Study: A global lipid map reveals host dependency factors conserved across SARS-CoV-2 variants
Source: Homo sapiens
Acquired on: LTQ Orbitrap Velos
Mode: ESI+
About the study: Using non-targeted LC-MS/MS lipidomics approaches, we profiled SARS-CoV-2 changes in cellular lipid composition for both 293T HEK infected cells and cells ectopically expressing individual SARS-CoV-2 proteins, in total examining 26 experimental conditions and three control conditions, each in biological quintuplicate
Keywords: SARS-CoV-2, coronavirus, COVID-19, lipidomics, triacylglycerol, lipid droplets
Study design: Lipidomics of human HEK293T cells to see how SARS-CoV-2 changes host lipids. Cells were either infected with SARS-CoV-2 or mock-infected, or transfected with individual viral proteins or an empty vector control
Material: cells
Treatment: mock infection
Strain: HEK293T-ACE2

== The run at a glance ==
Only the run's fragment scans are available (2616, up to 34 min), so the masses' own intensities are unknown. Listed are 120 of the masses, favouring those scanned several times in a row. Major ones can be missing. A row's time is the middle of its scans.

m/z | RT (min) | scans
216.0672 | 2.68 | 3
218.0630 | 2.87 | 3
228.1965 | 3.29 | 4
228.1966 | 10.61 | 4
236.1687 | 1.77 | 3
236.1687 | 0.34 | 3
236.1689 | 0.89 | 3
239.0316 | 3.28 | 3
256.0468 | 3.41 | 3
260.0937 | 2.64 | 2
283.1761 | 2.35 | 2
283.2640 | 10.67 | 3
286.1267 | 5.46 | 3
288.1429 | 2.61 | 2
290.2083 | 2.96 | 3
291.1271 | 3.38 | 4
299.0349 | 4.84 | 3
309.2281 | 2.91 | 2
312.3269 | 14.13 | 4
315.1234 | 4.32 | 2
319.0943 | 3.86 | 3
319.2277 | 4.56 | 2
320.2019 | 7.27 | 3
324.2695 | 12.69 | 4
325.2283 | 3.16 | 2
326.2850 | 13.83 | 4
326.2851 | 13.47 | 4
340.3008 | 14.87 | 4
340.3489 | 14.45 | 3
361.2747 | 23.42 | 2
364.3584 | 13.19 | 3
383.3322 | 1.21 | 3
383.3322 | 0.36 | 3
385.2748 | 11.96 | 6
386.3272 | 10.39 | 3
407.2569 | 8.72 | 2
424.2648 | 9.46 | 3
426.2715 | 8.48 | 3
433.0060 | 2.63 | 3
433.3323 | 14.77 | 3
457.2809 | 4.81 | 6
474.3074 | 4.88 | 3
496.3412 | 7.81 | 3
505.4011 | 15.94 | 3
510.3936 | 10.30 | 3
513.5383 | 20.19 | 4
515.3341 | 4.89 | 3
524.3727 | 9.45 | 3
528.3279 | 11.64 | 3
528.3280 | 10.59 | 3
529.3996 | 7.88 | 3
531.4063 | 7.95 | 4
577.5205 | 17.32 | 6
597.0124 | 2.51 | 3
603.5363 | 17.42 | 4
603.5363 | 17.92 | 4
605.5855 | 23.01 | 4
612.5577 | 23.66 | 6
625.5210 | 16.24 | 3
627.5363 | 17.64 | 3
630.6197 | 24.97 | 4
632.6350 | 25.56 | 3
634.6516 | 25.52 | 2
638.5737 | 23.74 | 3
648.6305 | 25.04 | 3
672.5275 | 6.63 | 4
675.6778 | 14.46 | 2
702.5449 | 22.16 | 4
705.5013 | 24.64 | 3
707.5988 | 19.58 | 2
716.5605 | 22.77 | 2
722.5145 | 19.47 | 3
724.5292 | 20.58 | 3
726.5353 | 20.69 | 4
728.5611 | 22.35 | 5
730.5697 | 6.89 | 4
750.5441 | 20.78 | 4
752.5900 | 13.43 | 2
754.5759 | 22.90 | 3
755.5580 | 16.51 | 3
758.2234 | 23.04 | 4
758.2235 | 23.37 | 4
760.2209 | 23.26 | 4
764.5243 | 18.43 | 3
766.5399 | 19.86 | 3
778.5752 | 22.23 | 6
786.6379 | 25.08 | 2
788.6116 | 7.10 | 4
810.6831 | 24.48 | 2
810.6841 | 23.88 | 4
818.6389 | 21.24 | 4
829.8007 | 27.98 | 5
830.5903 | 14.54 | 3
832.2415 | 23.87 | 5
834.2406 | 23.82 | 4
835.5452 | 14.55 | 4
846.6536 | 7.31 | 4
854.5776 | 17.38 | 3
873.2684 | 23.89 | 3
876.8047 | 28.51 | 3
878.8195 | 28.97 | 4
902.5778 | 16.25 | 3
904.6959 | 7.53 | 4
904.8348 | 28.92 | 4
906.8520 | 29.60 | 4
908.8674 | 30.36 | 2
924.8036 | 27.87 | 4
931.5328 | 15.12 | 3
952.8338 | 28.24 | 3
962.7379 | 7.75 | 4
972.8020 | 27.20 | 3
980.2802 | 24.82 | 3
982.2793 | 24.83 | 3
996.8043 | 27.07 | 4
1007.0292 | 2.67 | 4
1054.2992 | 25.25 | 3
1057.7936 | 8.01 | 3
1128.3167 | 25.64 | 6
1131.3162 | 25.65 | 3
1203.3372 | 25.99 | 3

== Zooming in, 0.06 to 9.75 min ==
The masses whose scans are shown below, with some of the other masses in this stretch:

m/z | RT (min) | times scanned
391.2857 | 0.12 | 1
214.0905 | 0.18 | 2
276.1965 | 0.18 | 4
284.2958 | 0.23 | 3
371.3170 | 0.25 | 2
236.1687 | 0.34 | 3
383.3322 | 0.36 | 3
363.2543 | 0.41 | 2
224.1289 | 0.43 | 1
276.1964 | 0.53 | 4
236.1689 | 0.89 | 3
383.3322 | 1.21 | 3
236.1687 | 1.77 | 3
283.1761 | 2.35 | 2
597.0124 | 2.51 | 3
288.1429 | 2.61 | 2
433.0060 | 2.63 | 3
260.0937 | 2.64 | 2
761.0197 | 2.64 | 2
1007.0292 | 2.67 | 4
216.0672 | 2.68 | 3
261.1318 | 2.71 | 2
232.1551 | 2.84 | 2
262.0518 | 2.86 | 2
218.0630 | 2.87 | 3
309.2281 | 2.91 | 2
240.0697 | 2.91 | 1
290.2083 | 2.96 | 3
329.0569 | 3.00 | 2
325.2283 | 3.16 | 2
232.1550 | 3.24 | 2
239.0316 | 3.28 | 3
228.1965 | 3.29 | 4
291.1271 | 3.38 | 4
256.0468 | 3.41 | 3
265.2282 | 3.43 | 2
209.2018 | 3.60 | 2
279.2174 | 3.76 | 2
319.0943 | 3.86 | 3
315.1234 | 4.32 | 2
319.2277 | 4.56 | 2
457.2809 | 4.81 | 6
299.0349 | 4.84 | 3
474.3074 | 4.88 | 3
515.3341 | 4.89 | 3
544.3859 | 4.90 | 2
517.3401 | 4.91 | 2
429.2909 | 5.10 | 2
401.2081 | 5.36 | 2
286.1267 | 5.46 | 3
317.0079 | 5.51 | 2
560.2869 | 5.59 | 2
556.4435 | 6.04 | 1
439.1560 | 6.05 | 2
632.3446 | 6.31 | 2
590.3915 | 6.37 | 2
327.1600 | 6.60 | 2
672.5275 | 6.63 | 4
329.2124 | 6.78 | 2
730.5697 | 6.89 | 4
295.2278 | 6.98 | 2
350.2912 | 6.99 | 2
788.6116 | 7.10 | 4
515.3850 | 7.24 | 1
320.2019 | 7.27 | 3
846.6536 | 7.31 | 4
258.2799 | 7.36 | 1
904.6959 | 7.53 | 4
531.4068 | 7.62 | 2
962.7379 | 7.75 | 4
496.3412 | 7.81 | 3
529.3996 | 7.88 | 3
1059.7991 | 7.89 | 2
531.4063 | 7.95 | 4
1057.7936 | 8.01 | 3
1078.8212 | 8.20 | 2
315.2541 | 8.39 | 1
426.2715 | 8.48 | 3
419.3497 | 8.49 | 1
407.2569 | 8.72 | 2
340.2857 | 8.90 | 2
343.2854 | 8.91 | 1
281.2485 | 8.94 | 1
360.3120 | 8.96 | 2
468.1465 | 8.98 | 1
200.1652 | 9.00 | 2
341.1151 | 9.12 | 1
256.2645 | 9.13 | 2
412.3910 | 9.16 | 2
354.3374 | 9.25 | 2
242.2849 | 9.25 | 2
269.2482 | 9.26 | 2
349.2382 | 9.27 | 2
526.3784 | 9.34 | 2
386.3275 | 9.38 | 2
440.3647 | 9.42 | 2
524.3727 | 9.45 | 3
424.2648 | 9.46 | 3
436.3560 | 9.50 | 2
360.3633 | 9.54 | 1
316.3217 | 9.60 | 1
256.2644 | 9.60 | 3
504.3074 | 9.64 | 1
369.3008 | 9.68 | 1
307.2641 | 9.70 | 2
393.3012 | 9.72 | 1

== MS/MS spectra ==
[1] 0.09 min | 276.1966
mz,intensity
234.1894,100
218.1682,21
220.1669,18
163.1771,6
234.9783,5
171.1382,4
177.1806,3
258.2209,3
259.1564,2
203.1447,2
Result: Ion formula probably C17H26NO2+. Some main peaks are unassigned, so the spectrum may be mixed.

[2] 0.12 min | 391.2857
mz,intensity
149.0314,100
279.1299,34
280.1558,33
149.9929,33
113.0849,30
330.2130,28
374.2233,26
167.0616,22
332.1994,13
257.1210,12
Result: Ion formula probably C24H39O4+. This scan alone may not settle the call. Some main peaks are unassigned, so the spectrum may be mixed.

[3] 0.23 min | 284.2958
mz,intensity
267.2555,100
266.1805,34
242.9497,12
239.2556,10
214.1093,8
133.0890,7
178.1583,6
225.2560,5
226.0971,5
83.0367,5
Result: Ion formula probably C18H38NO+.

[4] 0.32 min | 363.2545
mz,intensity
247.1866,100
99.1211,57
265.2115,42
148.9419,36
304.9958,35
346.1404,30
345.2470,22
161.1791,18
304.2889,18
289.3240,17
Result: Ion formula probably C22H35O4+. This scan alone may not settle the call. Some main peaks are unassigned, so the spectrum may be mixed.

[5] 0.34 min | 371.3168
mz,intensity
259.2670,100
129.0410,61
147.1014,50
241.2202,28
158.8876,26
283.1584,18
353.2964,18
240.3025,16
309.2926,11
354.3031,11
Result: Ion formula probably C22H43O4+. Some main peaks are unassigned, so the spectrum may be mixed.

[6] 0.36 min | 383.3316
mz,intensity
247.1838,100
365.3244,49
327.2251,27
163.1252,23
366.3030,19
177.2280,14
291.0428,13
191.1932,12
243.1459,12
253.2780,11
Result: Not annotated.

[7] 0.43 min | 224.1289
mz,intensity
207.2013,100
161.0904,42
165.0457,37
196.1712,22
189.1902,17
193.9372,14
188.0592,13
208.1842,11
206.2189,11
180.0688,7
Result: Ion formula probably C12H18NO3+. Some main peaks are unassigned, so the spectrum may be mixed.

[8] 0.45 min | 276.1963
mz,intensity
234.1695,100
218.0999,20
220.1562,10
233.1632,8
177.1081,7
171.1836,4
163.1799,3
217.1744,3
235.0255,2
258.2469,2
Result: The ion is C17H26NO2+. This scan alone may not settle the call. Some main peaks are unassigned, so the spectrum may be mixed.

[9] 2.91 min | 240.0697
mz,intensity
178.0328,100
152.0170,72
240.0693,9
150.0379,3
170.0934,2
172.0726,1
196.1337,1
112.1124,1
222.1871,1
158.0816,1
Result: Level 4: C11H13NO3S | [M+H]+.
Peaks:
- 152.0170 C7H6NOS+ (loss of C4H8O2)
- 178.0328 C9H8NOS+ (loss of C2H6O2)
- 240.0693 precursor

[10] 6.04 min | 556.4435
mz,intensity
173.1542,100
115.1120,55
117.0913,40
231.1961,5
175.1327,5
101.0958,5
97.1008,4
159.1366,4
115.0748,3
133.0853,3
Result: C28H62NO9+; most likely C28H58O9 as [M+NH4]+. No structure assigned.
Structure candidates for C28H58O9 [M+NH4]+, most likely first:
- CCCCOCC(C)OCC(C)OCC(C)OCC(C)OCC(C)OCC(C)OCC(C)OCC(C)O 26%
- CCCCOC(C)COC(C)COC(C)COC(C)COC(C)COC(C)COC(C)COC(C)CO 6%
- something else 68%
Peaks:
- 101.0958 C6H13O+
- 115.1120 C7H15O+
- 117.0913 C6H13O2+
- 173.1542 C10H21O2+
- 175.1327 C9H19O3+
- 231.1961 C13H27O3+

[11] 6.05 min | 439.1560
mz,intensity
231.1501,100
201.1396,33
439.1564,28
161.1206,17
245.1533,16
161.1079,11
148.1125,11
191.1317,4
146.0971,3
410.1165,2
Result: Ranked ion formulas (unconfirmed): C21H23N6O3S+ 0.26. Fragments with one fitting formula: 161.1079 C10H13N2+, 148.1125 C10H14N+.

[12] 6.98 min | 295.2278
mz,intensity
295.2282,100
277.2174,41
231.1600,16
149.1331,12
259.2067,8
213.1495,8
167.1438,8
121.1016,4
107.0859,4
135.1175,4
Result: The ion is C18H31O3+.
Peaks:
- 107.0859 C8H11+
- 121.1016 C9H13+
- 135.1175 C10H15+
- 149.1331 C11H17+
- 167.1438 C11H19O+
- 213.1495 C12H21O3+ (loss of C6H10)
- 259.2067 C18H27O+ (loss of 2 H2O)
- 277.2174 C18H29O2+ (loss of H2O)
- 295.2282 precursor

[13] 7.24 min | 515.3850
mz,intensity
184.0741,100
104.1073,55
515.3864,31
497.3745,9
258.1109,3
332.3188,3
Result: Ion C31H51N2O4+; neutral C31H50N2O4, RDBE 8; structure open.
Peaks:
- 104.1073 C5H14NO+
- 497.3745 C31H49N2O3+ (loss of H2O)
- 515.3864 precursor

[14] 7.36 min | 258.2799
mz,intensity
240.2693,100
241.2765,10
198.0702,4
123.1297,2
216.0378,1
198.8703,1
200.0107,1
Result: The ion is C16H36NO+.
Structure candidates for C16H35NO [M+H]+, most likely first:
- 16-aminohexadecan-1-ol, NCCCCCCCCCCCCCCCCO 9%
- 1-aminohexadecan-2-ol, CCCCCCCCCCCCCCC(O)CN 6%
- something else 85%
Peaks:
- 240.2693 C16H34N+ (loss of H2O)

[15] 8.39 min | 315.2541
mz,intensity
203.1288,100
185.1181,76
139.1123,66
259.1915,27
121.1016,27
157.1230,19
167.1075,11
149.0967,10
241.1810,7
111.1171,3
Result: [M+H]+ of Dibutyl sebacate (C18H34O4); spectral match. C(CCCCC(=O)OCCCC)CCCC(=O)OCCCC.
Peaks:
- 111.1171 C8H15+
- 121.1016 C9H13+
- 139.1123 C9H15O+
- 149.0967 C10H13O+
- 157.1230 C9H17O2+ (*CCCCC(=O)OCCCC)
- 167.1075 C10H15O2+
- 185.1181 C10H17O3+
- 203.1288 C10H19O4+
- 259.1915 C14H27O4+ (*OC(=O)CCCCCCCCC(=O)OCCCC)

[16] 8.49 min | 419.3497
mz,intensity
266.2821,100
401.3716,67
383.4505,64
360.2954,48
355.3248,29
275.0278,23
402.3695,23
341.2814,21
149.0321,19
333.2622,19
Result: No confident match or formula.

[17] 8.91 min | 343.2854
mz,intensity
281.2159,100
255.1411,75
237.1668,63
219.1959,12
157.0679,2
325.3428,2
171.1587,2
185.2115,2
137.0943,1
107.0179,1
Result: The ion is C20H39O4+. This scan alone may not settle the call. Some main peaks are unassigned, so the spectrum may be mixed.

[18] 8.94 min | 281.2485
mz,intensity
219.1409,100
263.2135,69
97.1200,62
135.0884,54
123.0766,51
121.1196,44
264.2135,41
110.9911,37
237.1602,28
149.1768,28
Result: The ion is C18H33O2+. This scan alone may not settle the call. Some main peaks are unassigned, so the spectrum may be mixed.

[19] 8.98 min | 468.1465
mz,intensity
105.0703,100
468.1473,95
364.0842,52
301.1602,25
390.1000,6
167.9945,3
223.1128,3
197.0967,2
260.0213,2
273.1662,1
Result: Ion formula probably C29H26NOS2+.
Peaks:
- 105.0703 C8H9+
- 301.1602 C22H21O+
- 364.0842 C21H18NOS2+
- 390.1000 C23H20NOS2+ (loss of C6H6)
- 468.1473 precursor

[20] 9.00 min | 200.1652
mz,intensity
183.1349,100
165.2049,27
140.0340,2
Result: Ion formula probably C11H22NO2+.

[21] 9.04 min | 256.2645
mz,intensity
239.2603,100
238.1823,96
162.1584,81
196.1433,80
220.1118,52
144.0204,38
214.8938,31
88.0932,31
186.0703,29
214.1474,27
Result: Ion formula probably C16H34NO+. This scan alone may not settle the call. Some main peaks are unassigned, so the spectrum may be mixed.

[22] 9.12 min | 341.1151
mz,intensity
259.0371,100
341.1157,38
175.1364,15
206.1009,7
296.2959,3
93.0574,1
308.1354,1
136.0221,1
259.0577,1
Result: C19H21N2S2+; most likely C19H20N2S2 as [M+H]+. No structure assigned.
Structure candidates for C19H20N2S2 [M+H]+, most likely first:
- c1ccc2sc(Sc3ccc(NC4CCCCC4)cc3)nc2c1 (in silico) 16%
- something else 84%
Peaks:
- 175.1364 C12H17N+•
- 206.1009 C12H16NS+
- 259.0371 C13H11N2S2+ (loss of C6H10)
- 341.1157 precursor

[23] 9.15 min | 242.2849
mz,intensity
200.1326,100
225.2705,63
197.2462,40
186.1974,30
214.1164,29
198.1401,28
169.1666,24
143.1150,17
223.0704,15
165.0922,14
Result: The ion is C16H36N+. Some main peaks are unassigned, so the spectrum may be mixed.

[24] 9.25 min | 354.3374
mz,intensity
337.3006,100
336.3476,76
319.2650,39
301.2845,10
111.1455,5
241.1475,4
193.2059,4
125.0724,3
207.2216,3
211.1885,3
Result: Ion formula probably C22H44NO2+. This scan alone may not settle the call. Some main peaks are unassigned, so the spectrum may be mixed.

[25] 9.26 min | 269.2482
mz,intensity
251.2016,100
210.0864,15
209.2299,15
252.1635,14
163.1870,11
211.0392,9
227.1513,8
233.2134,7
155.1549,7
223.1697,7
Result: The ion is C17H33O2+. This scan alone may not settle the call. Some main peaks are unassigned, so the spectrum may be mixed.

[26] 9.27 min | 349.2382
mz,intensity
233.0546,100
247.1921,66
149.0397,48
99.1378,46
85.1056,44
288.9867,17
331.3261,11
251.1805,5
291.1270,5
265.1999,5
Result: Ion formula probably C21H33O4+. Some main peaks are unassigned, so the spectrum may be mixed.

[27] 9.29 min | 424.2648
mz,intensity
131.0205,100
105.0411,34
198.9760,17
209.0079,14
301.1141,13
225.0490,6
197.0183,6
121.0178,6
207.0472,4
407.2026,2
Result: The ion is C30H34NO+. This scan alone may not settle the call. Some main peaks are unassigned, so the spectrum may be mixed.

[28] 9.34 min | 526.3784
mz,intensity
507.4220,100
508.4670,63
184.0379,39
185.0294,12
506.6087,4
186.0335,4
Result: Ion formula probably C26H55NO7P+. What was isolated is the M+2 isotope of that ion.

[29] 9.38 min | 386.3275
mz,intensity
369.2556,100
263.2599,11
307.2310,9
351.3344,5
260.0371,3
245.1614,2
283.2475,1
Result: Ion formula probably C22H44NO4+. Some main peaks are unassigned, so the spectrum may be mixed.

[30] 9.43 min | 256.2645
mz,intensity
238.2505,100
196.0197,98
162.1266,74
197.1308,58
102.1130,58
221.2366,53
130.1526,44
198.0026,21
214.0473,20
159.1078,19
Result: Ion formula probably C16H34NO+. This scan alone may not settle the call. Some main peaks are unassigned, so the spectrum may be mixed.

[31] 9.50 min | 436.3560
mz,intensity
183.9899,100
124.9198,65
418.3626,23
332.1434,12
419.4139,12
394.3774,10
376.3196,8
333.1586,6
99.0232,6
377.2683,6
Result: Ion formula probably C23H51NO4P+. This scan alone may not settle the call. Some main peaks are unassigned, so the spectrum may be mixed.

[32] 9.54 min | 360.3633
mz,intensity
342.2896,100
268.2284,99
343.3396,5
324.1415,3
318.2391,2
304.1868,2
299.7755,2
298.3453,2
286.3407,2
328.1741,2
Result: The ion is C25H46N+. This scan alone may not settle the call. Some main peaks are unassigned, so the spectrum may be mixed.

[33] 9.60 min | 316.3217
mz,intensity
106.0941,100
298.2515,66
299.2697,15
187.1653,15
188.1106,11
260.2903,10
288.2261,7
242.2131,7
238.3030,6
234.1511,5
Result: Ion formula probably C19H42NO2+. Some main peaks are unassigned, so the spectrum may be mixed.

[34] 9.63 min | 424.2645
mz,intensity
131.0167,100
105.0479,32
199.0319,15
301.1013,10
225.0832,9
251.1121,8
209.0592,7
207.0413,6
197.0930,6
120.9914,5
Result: The ion is C30H34NO+. This scan alone may not settle the call. Some main peaks are unassigned, so the spectrum may be mixed.

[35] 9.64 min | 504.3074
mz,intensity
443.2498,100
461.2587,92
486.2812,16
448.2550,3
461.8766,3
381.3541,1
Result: Ion formula probably C23H48NNaO7P+. This scan alone may not settle the call. Some main peaks are unassigned, so the spectrum may be mixed.

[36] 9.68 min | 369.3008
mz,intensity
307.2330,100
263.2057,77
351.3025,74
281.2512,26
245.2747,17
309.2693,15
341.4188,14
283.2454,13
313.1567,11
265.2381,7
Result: Ion formula probably C22H41O4+. This scan alone may not settle the call. Some main peaks are unassigned, so the spectrum may be mixed.

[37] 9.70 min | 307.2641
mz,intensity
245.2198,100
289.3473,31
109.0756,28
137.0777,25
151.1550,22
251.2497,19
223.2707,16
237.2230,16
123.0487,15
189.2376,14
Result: The ion is C20H35O2+. This scan alone may not settle the call. Some main peaks are unassigned, so the spectrum may be mixed.

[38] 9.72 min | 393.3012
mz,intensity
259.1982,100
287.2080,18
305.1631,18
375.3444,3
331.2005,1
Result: Ion formula probably C24H41O4+. This scan alone may not settle the call. Some main peaks are unassigned, so the spectrum may be mixed.

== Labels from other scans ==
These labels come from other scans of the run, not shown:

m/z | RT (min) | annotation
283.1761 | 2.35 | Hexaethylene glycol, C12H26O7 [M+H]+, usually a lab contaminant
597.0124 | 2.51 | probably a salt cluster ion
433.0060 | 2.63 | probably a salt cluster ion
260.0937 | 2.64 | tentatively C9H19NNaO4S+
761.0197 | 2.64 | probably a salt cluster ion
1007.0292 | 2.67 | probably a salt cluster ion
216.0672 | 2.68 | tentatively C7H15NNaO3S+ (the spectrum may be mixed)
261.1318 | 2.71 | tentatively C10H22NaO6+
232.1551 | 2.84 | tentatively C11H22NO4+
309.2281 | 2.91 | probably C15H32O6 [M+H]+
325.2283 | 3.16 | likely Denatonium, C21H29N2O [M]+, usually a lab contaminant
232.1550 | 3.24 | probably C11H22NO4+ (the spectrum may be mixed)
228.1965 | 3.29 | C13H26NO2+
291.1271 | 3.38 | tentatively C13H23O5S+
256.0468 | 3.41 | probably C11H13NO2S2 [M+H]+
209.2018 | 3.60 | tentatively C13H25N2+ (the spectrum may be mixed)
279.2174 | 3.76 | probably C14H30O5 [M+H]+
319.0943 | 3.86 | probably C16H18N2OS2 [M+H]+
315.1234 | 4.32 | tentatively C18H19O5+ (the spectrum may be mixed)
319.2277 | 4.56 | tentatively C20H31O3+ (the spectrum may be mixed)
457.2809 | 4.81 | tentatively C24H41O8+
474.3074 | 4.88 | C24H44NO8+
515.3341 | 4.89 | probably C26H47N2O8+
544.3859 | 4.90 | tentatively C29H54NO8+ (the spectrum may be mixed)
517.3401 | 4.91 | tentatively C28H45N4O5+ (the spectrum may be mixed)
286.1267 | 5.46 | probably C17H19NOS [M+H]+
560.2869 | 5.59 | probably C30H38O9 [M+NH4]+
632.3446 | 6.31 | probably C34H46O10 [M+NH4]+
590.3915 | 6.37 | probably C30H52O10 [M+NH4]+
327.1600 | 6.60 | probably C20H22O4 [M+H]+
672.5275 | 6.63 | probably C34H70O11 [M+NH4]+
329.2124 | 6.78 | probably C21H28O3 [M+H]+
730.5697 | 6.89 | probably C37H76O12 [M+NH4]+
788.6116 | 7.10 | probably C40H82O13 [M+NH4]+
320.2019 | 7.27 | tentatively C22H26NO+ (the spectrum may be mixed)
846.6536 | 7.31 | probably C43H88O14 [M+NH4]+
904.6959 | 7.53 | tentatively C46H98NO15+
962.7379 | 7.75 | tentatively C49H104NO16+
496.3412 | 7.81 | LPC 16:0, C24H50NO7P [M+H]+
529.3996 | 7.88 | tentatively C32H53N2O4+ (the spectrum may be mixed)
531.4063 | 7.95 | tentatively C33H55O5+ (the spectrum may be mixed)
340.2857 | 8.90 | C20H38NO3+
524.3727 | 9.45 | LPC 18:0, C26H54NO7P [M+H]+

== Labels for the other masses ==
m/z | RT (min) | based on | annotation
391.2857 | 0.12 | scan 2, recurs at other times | tentatively C24H39O4+ (the spectrum may be mixed) (perhaps background, or a peak's tail)
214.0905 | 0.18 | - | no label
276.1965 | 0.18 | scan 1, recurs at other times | tentatively C17H26NO2+ (the spectrum may be mixed) (perhaps background, or a peak's tail)
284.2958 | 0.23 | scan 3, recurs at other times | tentatively C18H38NO+ (perhaps background, or a peak's tail)
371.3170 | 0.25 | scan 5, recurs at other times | tentatively C22H43O4+ (the spectrum may be mixed) (perhaps background, or a peak's tail)
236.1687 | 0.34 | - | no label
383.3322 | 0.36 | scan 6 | no label
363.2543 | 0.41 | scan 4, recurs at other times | tentatively C22H35O4+ (the spectrum may be mixed) (perhaps background, or a peak's tail)
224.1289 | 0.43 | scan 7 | tentatively C12H18NO3+ (the spectrum may be mixed)
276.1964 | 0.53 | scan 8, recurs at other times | probably C17H26NO2+ (the spectrum may be mixed) (perhaps background, or a peak's tail)
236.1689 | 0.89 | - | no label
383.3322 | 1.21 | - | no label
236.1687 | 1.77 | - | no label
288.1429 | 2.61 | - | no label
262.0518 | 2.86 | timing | probably [M+Na]+ of the molecule that gives 240.0697 (C11H13NO3S)
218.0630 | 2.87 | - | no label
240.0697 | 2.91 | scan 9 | probably C11H13NO3S [M+H]+
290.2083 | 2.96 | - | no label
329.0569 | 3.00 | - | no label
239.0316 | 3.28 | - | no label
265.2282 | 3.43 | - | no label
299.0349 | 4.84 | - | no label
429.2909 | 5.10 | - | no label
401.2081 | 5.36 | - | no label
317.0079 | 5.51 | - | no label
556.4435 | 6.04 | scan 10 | probably C28H58O9 [M+NH4]+
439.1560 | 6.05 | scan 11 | no label
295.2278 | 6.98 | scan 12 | C18H31O3+
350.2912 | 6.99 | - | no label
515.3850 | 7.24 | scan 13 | C31H51N2O4+
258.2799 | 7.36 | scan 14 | C16H36NO+
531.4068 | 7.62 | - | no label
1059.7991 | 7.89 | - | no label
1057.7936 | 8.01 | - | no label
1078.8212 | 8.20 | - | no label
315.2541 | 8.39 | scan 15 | putatively Dibutyl sebacate, C18H34O4 [M+H]+, usually a lab contaminant
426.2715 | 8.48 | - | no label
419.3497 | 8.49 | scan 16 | no label
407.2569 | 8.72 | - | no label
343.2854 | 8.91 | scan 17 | probably C20H39O4+ (the spectrum may be mixed)
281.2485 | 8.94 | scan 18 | probably C18H33O2+ (the spectrum may be mixed)
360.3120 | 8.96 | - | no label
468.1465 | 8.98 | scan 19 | tentatively C29H26NOS2+
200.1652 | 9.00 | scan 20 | tentatively C11H22NO2+
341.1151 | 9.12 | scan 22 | probably C19H20N2S2 [M+H]+
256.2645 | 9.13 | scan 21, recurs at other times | tentatively C16H34NO+ (the spectrum may be mixed) (perhaps background, or a peak's tail)
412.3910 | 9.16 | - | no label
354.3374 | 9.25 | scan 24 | tentatively C22H44NO2+ (the spectrum may be mixed)
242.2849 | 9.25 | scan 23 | probably C16H36N+ (the spectrum may be mixed)
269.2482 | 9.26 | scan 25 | probably C17H33O2+ (the spectrum may be mixed)
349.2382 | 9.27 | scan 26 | tentatively C21H33O4+ (the spectrum may be mixed)
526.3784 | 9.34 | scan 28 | perhaps an isotope peak of C26H55NO7P+
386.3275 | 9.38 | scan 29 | tentatively C22H44NO4+ (the spectrum may be mixed)
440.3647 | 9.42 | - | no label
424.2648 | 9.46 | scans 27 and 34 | probably C30H34NO+ (the spectrum may be mixed)
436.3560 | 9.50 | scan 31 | tentatively C23H51NO4P+ (the spectrum may be mixed)
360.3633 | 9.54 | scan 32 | probably C25H46N+ (the spectrum may be mixed)
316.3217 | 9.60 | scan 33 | tentatively C19H42NO2+ (the spectrum may be mixed)
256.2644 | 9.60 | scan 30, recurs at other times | tentatively C16H34NO+ (the spectrum may be mixed) (perhaps background, or a peak's tail)
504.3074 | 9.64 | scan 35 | tentatively C23H48NNaO7P+ (the spectrum may be mixed)
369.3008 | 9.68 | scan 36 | tentatively C22H41O4+ (the spectrum may be mixed)
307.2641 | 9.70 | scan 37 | probably C20H35O2+ (the spectrum may be mixed)
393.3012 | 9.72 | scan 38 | tentatively C24H41O4+ (the spectrum may be mixed)

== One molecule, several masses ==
- At 2.91 min, 2 masses probably come from one molecule, C11H13NO3S: 240.0697 [M+H]+ and 262.0518 [M+Na]+.